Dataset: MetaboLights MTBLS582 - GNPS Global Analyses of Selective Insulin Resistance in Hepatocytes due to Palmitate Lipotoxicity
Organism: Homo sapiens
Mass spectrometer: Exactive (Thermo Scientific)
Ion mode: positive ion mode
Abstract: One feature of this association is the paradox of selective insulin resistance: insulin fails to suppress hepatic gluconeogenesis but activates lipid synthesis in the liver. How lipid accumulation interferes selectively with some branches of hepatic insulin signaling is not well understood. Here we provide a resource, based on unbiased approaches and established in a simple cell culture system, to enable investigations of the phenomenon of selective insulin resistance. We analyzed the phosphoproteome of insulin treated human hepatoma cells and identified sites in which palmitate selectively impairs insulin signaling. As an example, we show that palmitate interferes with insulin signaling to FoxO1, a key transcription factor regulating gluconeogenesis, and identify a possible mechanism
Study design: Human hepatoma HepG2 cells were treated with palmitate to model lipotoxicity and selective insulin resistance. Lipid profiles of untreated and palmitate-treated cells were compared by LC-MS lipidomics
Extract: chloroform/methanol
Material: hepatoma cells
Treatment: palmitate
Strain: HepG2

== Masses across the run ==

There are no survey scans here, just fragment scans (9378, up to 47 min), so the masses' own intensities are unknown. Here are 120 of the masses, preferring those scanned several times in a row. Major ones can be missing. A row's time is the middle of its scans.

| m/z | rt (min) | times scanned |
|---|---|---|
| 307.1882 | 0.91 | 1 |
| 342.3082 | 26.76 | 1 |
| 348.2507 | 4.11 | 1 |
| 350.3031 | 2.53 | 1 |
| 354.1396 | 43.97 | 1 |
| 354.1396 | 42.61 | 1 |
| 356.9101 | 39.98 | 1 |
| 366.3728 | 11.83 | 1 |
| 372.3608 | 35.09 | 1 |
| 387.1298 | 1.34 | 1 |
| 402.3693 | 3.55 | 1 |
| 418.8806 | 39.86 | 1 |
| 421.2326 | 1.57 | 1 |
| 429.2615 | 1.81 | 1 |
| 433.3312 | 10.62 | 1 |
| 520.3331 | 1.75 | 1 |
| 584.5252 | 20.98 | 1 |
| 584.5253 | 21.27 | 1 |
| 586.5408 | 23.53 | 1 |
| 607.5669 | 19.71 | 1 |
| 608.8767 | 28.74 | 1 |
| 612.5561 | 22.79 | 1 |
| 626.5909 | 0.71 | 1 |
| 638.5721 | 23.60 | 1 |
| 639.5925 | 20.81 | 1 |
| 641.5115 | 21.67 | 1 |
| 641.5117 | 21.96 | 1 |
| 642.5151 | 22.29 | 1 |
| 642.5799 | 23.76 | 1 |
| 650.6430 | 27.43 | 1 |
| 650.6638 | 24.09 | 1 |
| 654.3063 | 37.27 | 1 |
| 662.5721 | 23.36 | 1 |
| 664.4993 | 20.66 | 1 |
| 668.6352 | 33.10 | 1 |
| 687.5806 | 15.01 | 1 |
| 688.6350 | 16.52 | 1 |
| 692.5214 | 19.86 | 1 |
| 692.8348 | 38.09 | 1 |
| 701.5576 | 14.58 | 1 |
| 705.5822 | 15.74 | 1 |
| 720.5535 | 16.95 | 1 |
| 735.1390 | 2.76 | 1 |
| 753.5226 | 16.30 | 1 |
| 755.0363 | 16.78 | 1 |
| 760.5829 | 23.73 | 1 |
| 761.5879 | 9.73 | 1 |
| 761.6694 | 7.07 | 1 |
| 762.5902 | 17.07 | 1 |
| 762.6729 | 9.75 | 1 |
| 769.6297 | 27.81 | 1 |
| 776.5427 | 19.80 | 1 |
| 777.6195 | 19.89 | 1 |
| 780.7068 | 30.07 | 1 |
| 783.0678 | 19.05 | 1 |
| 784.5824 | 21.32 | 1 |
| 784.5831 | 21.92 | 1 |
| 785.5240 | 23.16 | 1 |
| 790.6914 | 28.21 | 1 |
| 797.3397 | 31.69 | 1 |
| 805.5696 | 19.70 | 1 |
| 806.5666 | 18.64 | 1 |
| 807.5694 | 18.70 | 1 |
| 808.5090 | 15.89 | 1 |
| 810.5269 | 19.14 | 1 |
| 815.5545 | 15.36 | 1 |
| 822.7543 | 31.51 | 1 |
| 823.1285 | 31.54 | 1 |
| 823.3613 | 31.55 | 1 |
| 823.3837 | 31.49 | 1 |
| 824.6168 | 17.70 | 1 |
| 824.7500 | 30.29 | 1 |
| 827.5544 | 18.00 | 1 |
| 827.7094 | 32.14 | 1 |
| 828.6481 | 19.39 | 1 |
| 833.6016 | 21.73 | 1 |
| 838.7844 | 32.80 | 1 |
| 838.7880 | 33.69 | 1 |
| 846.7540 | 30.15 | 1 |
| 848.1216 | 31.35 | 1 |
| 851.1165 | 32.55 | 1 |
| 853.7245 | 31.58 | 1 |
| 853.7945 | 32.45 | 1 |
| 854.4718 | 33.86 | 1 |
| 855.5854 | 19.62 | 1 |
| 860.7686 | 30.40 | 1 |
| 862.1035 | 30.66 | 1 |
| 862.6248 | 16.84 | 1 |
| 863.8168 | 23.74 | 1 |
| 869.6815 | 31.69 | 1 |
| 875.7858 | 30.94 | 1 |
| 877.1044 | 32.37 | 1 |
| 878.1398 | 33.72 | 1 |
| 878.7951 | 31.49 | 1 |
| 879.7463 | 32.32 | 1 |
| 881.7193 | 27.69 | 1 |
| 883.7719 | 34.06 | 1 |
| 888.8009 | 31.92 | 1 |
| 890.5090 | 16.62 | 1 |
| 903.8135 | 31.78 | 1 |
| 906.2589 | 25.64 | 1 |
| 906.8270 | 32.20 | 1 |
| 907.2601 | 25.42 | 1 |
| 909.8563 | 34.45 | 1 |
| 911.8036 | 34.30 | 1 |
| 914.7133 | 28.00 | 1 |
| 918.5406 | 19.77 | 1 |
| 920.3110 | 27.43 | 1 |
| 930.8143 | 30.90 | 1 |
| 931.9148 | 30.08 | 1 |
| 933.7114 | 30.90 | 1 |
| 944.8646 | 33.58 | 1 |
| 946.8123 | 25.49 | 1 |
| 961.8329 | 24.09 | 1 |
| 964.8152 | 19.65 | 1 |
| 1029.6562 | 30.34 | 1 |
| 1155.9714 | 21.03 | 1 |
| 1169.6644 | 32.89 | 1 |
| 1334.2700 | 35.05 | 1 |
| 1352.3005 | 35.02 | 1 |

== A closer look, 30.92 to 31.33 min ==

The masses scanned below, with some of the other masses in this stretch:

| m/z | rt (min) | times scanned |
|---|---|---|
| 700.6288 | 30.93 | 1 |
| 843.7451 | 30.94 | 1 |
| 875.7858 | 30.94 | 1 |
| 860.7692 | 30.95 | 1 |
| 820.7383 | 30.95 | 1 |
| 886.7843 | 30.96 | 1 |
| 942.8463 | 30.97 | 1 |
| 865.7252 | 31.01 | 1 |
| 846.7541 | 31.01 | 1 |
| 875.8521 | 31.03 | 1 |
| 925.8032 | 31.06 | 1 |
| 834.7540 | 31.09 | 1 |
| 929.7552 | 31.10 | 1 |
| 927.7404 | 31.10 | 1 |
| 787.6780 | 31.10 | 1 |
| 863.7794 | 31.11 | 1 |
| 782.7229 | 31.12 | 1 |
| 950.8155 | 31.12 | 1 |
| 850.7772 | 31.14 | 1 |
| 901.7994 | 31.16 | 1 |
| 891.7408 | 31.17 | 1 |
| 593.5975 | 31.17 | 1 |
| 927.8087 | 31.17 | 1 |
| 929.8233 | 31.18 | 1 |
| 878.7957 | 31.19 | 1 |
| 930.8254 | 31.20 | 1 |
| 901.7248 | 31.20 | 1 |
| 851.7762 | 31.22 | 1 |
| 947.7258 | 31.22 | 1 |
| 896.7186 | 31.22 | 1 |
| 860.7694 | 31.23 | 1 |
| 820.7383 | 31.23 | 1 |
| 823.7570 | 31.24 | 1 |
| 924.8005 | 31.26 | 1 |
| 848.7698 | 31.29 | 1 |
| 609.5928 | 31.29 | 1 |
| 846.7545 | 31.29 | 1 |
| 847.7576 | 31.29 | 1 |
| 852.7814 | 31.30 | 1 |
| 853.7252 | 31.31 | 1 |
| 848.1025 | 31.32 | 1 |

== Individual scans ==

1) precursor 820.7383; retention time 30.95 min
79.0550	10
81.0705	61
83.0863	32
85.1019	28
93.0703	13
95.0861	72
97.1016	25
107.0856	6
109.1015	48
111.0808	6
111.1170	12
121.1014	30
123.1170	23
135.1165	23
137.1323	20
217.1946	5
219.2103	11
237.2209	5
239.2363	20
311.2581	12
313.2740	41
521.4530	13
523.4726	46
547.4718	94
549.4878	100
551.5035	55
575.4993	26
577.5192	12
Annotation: [M+NH4]+ of TG 48:2, C51H94O6 (rule-based lipid annotation).
Annotated peaks: 79.0550 C6H7+ | 81.0705 C6H9+ | 83.0863 C6H11+ | 85.1019 C6H13+ | 93.0703 C7H9+ | 95.0861 C7H11+ | 97.1016 C7H13+ | 107.0856 C8H11+ | 109.1015 C8H13+ | 111.0808 C7H11O+ | 111.1170 C8H15+ | 121.1014 C9H13+ | 123.1170 C9H15+ | 135.1165 C10H15+ | 137.1323 C10H17+ | 313.2740 C19H37O3+ | 523.4726 C33H63O4+

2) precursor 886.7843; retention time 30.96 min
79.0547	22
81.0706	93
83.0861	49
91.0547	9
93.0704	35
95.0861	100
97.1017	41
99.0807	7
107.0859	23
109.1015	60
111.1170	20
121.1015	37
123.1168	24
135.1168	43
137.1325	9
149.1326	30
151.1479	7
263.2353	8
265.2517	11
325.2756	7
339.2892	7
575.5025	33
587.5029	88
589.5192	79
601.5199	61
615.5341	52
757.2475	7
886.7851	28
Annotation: [M+NH4]+ of TG 53:4, C56H100O6 (rule-based lipid annotation). Only the total of carbons and double bonds is known.
Annotated peaks: 79.0547 C6H7+ | 81.0706 C6H9+ | 83.0861 C6H11+ | 91.0547 C7H7+ | 93.0704 C7H9+ | 95.0861 C7H11+ | 97.1017 C7H13+ | 99.0807 C6H11O+ | 107.0859 C8H11+ | 109.1015 C8H13+ | 111.1170 C8H15+ | 121.1015 C9H13+ | 123.1168 C9H15+ | 135.1168 C10H15+ | 137.1325 C10H17+ | 149.1326 C11H17+ | 151.1479 C11H19+ | 325.2756 C20H37O3+ | 601.5199 C39H69O4+ | 886.7851 precursor

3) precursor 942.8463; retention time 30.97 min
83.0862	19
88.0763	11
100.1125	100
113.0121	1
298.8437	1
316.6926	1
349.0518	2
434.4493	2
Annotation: Small ions: 100.1125 C6H14N+, 88.0763 C4H10NO+, 83.0862 C6H11+.

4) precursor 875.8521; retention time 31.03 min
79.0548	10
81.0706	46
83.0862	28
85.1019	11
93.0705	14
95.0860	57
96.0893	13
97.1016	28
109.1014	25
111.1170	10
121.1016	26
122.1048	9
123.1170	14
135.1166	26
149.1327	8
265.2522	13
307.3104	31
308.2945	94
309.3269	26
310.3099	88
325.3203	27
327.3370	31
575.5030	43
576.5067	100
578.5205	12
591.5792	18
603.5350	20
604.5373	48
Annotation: Small ions: 149.1327 C11H17+, 123.1170 C9H15+, 121.1016 C9H13+, 111.1170 C8H15+, 109.1014 C8H13+, 97.1016 C7H13+, 95.0860 C7H11+, 93.0705 C7H9+, 85.1019 C6H13+, 83.0862 C6H11+, 81.0706 C6H9+, 79.0548 C6H7+.

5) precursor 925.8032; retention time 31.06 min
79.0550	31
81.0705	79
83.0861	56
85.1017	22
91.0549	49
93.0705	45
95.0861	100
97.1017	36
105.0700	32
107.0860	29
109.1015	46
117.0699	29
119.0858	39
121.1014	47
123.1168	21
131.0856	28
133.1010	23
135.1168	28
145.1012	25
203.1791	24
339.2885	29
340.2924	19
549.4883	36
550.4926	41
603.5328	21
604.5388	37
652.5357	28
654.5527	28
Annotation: Tentative composition C59H106NO6+.

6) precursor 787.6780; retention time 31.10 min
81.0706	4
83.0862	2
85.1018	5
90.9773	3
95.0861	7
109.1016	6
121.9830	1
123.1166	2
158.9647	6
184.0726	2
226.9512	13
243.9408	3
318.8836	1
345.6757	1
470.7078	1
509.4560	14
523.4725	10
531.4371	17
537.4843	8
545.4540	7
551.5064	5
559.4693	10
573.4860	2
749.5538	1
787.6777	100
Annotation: Ion formula C48H92NaO6+; adduct and structure open.

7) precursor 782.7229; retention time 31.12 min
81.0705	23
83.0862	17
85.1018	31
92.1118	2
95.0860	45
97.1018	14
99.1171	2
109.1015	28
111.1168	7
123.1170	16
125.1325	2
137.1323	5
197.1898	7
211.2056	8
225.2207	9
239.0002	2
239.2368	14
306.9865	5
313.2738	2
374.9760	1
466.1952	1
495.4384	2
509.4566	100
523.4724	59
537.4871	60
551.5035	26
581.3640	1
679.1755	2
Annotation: triacylglycerol; TG 45:0; C48H92O6; [M+NH4]+.
Annotated peaks: 81.0705 C6H9+ | 83.0862 C6H11+ | 85.1018 C6H13+ | 95.0860 C7H11+ | 97.1018 C7H13+ | 109.1015 C8H13+ | 111.1168 C8H15+ | 123.1170 C9H15+ | 137.1323 C10H17+ | 211.2056 C14H27O+ | 509.4566 C32H61O4+ | 523.4724 C33H63O4+

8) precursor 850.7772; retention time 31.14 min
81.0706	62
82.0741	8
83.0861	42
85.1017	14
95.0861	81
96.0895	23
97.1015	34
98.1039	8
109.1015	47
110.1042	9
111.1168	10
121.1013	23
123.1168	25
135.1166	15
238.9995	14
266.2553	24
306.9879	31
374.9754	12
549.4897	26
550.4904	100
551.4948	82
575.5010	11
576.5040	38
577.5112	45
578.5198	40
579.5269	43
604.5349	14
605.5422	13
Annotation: Tentative composition C53H102NO6+. The selected precursor is its M+2 isotope peak. Confidence 0.82.

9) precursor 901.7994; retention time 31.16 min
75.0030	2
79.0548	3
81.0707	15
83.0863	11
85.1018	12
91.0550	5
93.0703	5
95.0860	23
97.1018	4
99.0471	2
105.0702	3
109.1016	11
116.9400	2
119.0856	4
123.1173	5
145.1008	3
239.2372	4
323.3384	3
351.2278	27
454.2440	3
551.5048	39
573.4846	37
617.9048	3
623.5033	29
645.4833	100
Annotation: Tentative composition C56H105N2O6+. This ion alone may not settle the call. Confidence 0.51.
Annotated peaks: 81.0707 C6H9+ | 83.0863 C6H11+ | 85.1018 C6H13+ | 91.0550 C7H7+ | 93.0703 C7H9+ | 95.0860 C7H11+ | 109.1016 C8H13+ | 123.1173 C9H15+ | 239.2372 C16H31O+ | 551.5048 C35H67O4+ | 573.4846 C32H65N2O6+ | 623.5033 C36H67N2O6+

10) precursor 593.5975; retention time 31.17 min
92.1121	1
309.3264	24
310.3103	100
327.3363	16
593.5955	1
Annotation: Ion formula C38H77N2O2+; adduct and structure open.

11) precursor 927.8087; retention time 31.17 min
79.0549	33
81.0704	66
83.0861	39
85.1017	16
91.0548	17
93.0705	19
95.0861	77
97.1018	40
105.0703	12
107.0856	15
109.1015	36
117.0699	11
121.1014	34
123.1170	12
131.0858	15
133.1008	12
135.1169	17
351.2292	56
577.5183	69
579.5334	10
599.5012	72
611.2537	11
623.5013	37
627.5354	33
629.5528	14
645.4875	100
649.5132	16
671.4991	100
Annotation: Small ions: 135.1169 C10H15+, 131.0858 C10H11+, 123.1170 C9H15+, 121.1014 C9H13+, 117.0699 C9H9+, 109.1015 C8H13+, 107.0856 C8H11+, 105.0703 C8H9+, 97.1018 C7H13+, 95.0861 C7H11+, 93.0705 C7H9+, 91.0548 C7H7+, 85.1017 C6H13+, 83.0861 C6H11+, 81.0704 C6H9+, 79.0549 C6H7+. Possible markers: 91.0548 (benzyl or tropylium).

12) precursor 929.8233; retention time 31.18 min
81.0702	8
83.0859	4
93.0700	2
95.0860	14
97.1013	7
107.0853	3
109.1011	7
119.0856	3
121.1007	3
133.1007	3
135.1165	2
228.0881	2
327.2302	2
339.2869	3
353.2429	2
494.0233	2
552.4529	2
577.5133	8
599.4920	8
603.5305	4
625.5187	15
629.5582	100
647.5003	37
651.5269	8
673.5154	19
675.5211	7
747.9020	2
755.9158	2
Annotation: Small ions: 109.1011 C8H13+, 97.1013 C7H13+, 95.0860 C7H11+, 81.0702 C6H9+.

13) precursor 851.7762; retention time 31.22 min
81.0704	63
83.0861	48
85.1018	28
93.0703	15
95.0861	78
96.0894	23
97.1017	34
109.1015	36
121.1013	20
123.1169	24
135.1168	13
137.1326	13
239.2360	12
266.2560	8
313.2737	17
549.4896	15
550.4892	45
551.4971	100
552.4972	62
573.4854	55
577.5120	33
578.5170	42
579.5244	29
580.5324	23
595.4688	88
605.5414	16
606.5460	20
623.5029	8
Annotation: Small ions: 137.1326 C10H17+, 135.1168 C10H15+, 123.1169 C9H15+, 121.1013 C9H13+, 109.1015 C8H13+, 97.1017 C7H13+, 95.0861 C7H11+, 93.0703 C7H9+, 85.1018 C6H13+, 83.0861 C6H11+, 81.0704 C6H9+.

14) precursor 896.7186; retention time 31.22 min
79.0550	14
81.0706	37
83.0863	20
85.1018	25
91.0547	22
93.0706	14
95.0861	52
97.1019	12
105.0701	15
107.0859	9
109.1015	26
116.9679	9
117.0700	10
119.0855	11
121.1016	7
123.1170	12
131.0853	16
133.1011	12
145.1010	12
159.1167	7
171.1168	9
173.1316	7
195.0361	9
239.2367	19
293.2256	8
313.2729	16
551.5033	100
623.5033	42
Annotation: Small ions: 123.1170 C9H15+, 121.1016 C9H13+, 119.0855 C9H11+, 117.0700 C9H9+, 109.1015 C8H13+, 107.0859 C8H11+, 105.0701 C8H9+, 97.1019 C7H13+, 95.0861 C7H11+, 93.0706 C7H9+, 91.0547 C7H7+, 85.1018 C6H13+, 83.0863 C6H11+, 81.0706 C6H9+, 79.0550 C6H7+. Possible markers: 91.0547 (benzyl or tropylium).

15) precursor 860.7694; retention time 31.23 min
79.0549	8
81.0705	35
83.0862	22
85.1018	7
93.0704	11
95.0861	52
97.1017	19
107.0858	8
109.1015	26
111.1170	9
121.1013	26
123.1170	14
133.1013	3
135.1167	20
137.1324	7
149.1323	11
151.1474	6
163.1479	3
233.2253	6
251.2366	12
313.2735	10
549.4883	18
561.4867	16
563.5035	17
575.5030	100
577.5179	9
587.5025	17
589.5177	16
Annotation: Level 3: TG 51:3 | C54H98O6 | [M+NH4]+. Sum composition; the individual chains are not resolved.
Annotated peaks: 79.0549 C6H7+ | 81.0705 C6H9+ | 83.0862 C6H11+ | 85.1018 C6H13+ | 93.0704 C7H9+ | 95.0861 C7H11+ | 97.1017 C7H13+ | 107.0858 C8H11+ | 109.1015 C8H13+ | 111.1170 C8H15+ | 121.1013 C9H13+ | 123.1170 C9H15+ | 135.1167 C10H15+ | 137.1324 C10H17+ | 149.1323 C11H17+ | 549.4883 C35H65O4+

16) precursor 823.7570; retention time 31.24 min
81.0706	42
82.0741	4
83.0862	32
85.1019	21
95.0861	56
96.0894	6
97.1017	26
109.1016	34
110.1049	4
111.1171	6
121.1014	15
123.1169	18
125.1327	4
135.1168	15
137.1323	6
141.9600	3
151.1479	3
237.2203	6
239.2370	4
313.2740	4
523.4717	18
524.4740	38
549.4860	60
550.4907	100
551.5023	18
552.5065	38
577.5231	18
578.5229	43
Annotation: Tentative composition C51H100NO6+. The selected precursor is its M+1 isotope peak.

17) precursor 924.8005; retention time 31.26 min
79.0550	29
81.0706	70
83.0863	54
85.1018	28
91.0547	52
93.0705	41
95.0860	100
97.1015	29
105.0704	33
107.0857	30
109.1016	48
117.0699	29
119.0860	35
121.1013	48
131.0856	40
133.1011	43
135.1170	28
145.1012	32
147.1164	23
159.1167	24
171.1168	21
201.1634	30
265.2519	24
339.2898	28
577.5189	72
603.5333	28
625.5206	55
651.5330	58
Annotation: [M+NH4]+ of TG 56:6, C59H102O6 (rule-based lipid annotation).
Annotated peaks: 79.0550 C6H7+ | 81.0706 C6H9+ | 83.0863 C6H11+ | 85.1018 C6H13+ | 91.0547 C7H7+ | 93.0705 C7H9+ | 95.0860 C7H11+ | 97.1015 C7H13+ | 105.0704 C8H9+ | 107.0857 C8H11+ | 109.1016 C8H13+ | 117.0699 C9H9+ | 119.0860 C9H11+ | 121.1013 C9H13+ | 131.0856 C10H11+ | 133.1011 C10H13+ | 135.1170 C10H15+ | 145.1012 C11H13+ | 159.1167 C12H15+ | 171.1168 C13H15+ | 339.2898 C21H39O3+ | 625.5206 C41H69O4+

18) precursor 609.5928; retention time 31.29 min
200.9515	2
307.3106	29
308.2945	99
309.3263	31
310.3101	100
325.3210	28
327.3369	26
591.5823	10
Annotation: Ion formula C38H77N2O3+; adduct and structure open.

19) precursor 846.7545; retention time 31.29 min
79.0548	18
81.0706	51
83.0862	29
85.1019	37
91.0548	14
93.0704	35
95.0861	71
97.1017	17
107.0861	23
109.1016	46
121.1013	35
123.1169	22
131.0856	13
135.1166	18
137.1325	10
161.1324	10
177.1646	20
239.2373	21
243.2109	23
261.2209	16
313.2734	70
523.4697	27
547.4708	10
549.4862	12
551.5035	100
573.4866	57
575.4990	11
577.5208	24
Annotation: triacylglycerol; TG 50:3; C53H96O6; [M+NH4]+.
Annotated peaks: 79.0548 C6H7+ | 81.0706 C6H9+ | 83.0862 C6H11+ | 85.1019 C6H13+ | 91.0548 C7H7+ | 93.0704 C7H9+ | 95.0861 C7H11+ | 97.1017 C7H13+ | 107.0861 C8H11+ | 109.1016 C8H13+ | 121.1013 C9H13+ | 123.1169 C9H15+ | 131.0856 C10H11+ | 135.1166 C10H15+ | 137.1325 C10H17+ | 161.1324 C12H17+ | 177.1646 C13H21+ | 239.2373 C16H31O+ | 243.2109 C18H27+ | 577.5208 C37H69O4+

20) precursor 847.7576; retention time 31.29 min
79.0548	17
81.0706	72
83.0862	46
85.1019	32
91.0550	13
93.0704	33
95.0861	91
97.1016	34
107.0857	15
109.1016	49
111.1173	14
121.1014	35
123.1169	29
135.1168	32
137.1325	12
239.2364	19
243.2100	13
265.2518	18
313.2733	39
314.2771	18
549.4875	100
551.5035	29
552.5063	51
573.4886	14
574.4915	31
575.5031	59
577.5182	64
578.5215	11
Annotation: Ion formula C53H100NO6+; adduct and structure open. Confidence 0.98. Class: Glycerolipids. The selected precursor is its M+1 isotope peak.

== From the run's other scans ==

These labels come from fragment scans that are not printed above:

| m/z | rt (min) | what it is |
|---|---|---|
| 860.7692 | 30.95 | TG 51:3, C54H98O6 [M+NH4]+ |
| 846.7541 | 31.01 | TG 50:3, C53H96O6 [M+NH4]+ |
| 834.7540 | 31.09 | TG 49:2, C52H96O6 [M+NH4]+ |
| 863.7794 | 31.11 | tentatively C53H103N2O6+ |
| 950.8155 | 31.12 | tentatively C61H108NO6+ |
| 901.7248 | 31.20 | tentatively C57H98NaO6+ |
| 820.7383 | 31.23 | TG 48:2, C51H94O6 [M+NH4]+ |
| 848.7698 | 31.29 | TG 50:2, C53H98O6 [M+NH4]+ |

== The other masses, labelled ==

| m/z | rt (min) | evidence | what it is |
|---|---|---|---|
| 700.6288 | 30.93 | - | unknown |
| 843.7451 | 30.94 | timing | probably [M+H]+ of the molecule that gives 860.7692 (TG 51:3) |
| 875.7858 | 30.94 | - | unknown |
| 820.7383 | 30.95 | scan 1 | TG 48:2, C51H94O6 [M+NH4]+ |
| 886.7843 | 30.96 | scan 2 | TG 53:4, C56H100O6 [M+NH4]+ |
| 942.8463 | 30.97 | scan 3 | unknown |
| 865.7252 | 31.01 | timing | probably [M+Na]+ of the molecule that gives 860.7692 (TG 51:3) |
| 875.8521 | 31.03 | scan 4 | unknown |
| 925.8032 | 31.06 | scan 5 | perhaps an isotope peak of C59H106NO6+ |
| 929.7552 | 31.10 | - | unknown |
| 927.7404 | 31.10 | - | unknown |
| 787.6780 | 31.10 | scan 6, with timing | probably [M+Na]+ of the molecule that gives 782.7229 (TG 45:0) |
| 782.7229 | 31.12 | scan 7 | TG 45:0, C48H92O6 [M+NH4]+ |
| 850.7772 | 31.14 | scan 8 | perhaps an isotope peak of C53H102NO6+ |
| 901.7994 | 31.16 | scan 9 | tentatively C56H105N2O6+ |
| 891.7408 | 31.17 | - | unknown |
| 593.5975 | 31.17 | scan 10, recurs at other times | probably C38H77N2O2+ (perhaps background, or a peak's tail) |
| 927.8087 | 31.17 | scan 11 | unknown |
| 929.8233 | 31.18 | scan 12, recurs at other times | unknown (perhaps background, or a peak's tail) |
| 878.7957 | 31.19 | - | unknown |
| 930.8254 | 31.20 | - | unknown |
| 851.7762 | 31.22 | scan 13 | unknown |
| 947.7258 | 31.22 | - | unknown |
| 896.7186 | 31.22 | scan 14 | unknown |
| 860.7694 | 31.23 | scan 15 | TG 51:3, C54H98O6 [M+NH4]+ |
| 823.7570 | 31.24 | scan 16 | perhaps an isotope peak of C51H100NO6+ |
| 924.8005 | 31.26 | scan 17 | TG 56:6, C59H102O6 [M+NH4]+ |
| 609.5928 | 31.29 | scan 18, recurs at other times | probably C38H77N2O3+ (perhaps background, or a peak's tail) |
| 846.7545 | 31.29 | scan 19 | TG 50:3, C53H96O6 [M+NH4]+ |
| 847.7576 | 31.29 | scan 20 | perhaps an isotope peak of C53H100NO6+ |
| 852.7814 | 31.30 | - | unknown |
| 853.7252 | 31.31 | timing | probably [M+Na]+ of the molecule that gives 848.7698 (TG 50:2) |
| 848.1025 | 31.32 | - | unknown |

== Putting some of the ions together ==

- At 30.95 min, 3 masses probably come from one molecule, TG 51:3 (C54H98O6): 860.7692 [M+NH4]+, 843.7451 [M+H]+ and 865.7252 [M+Na]+.
- At 31.12 min, 2 masses probably come from one molecule, TG 45:0 (C48H92O6): 782.7229 [M+NH4]+ and 787.6780 [M+Na]+.
- At 31.29 min, 2 masses probably come from one molecule, TG 50:2 (C53H98O6): 848.7698 [M+NH4]+ and 853.7252 [M+Na]+.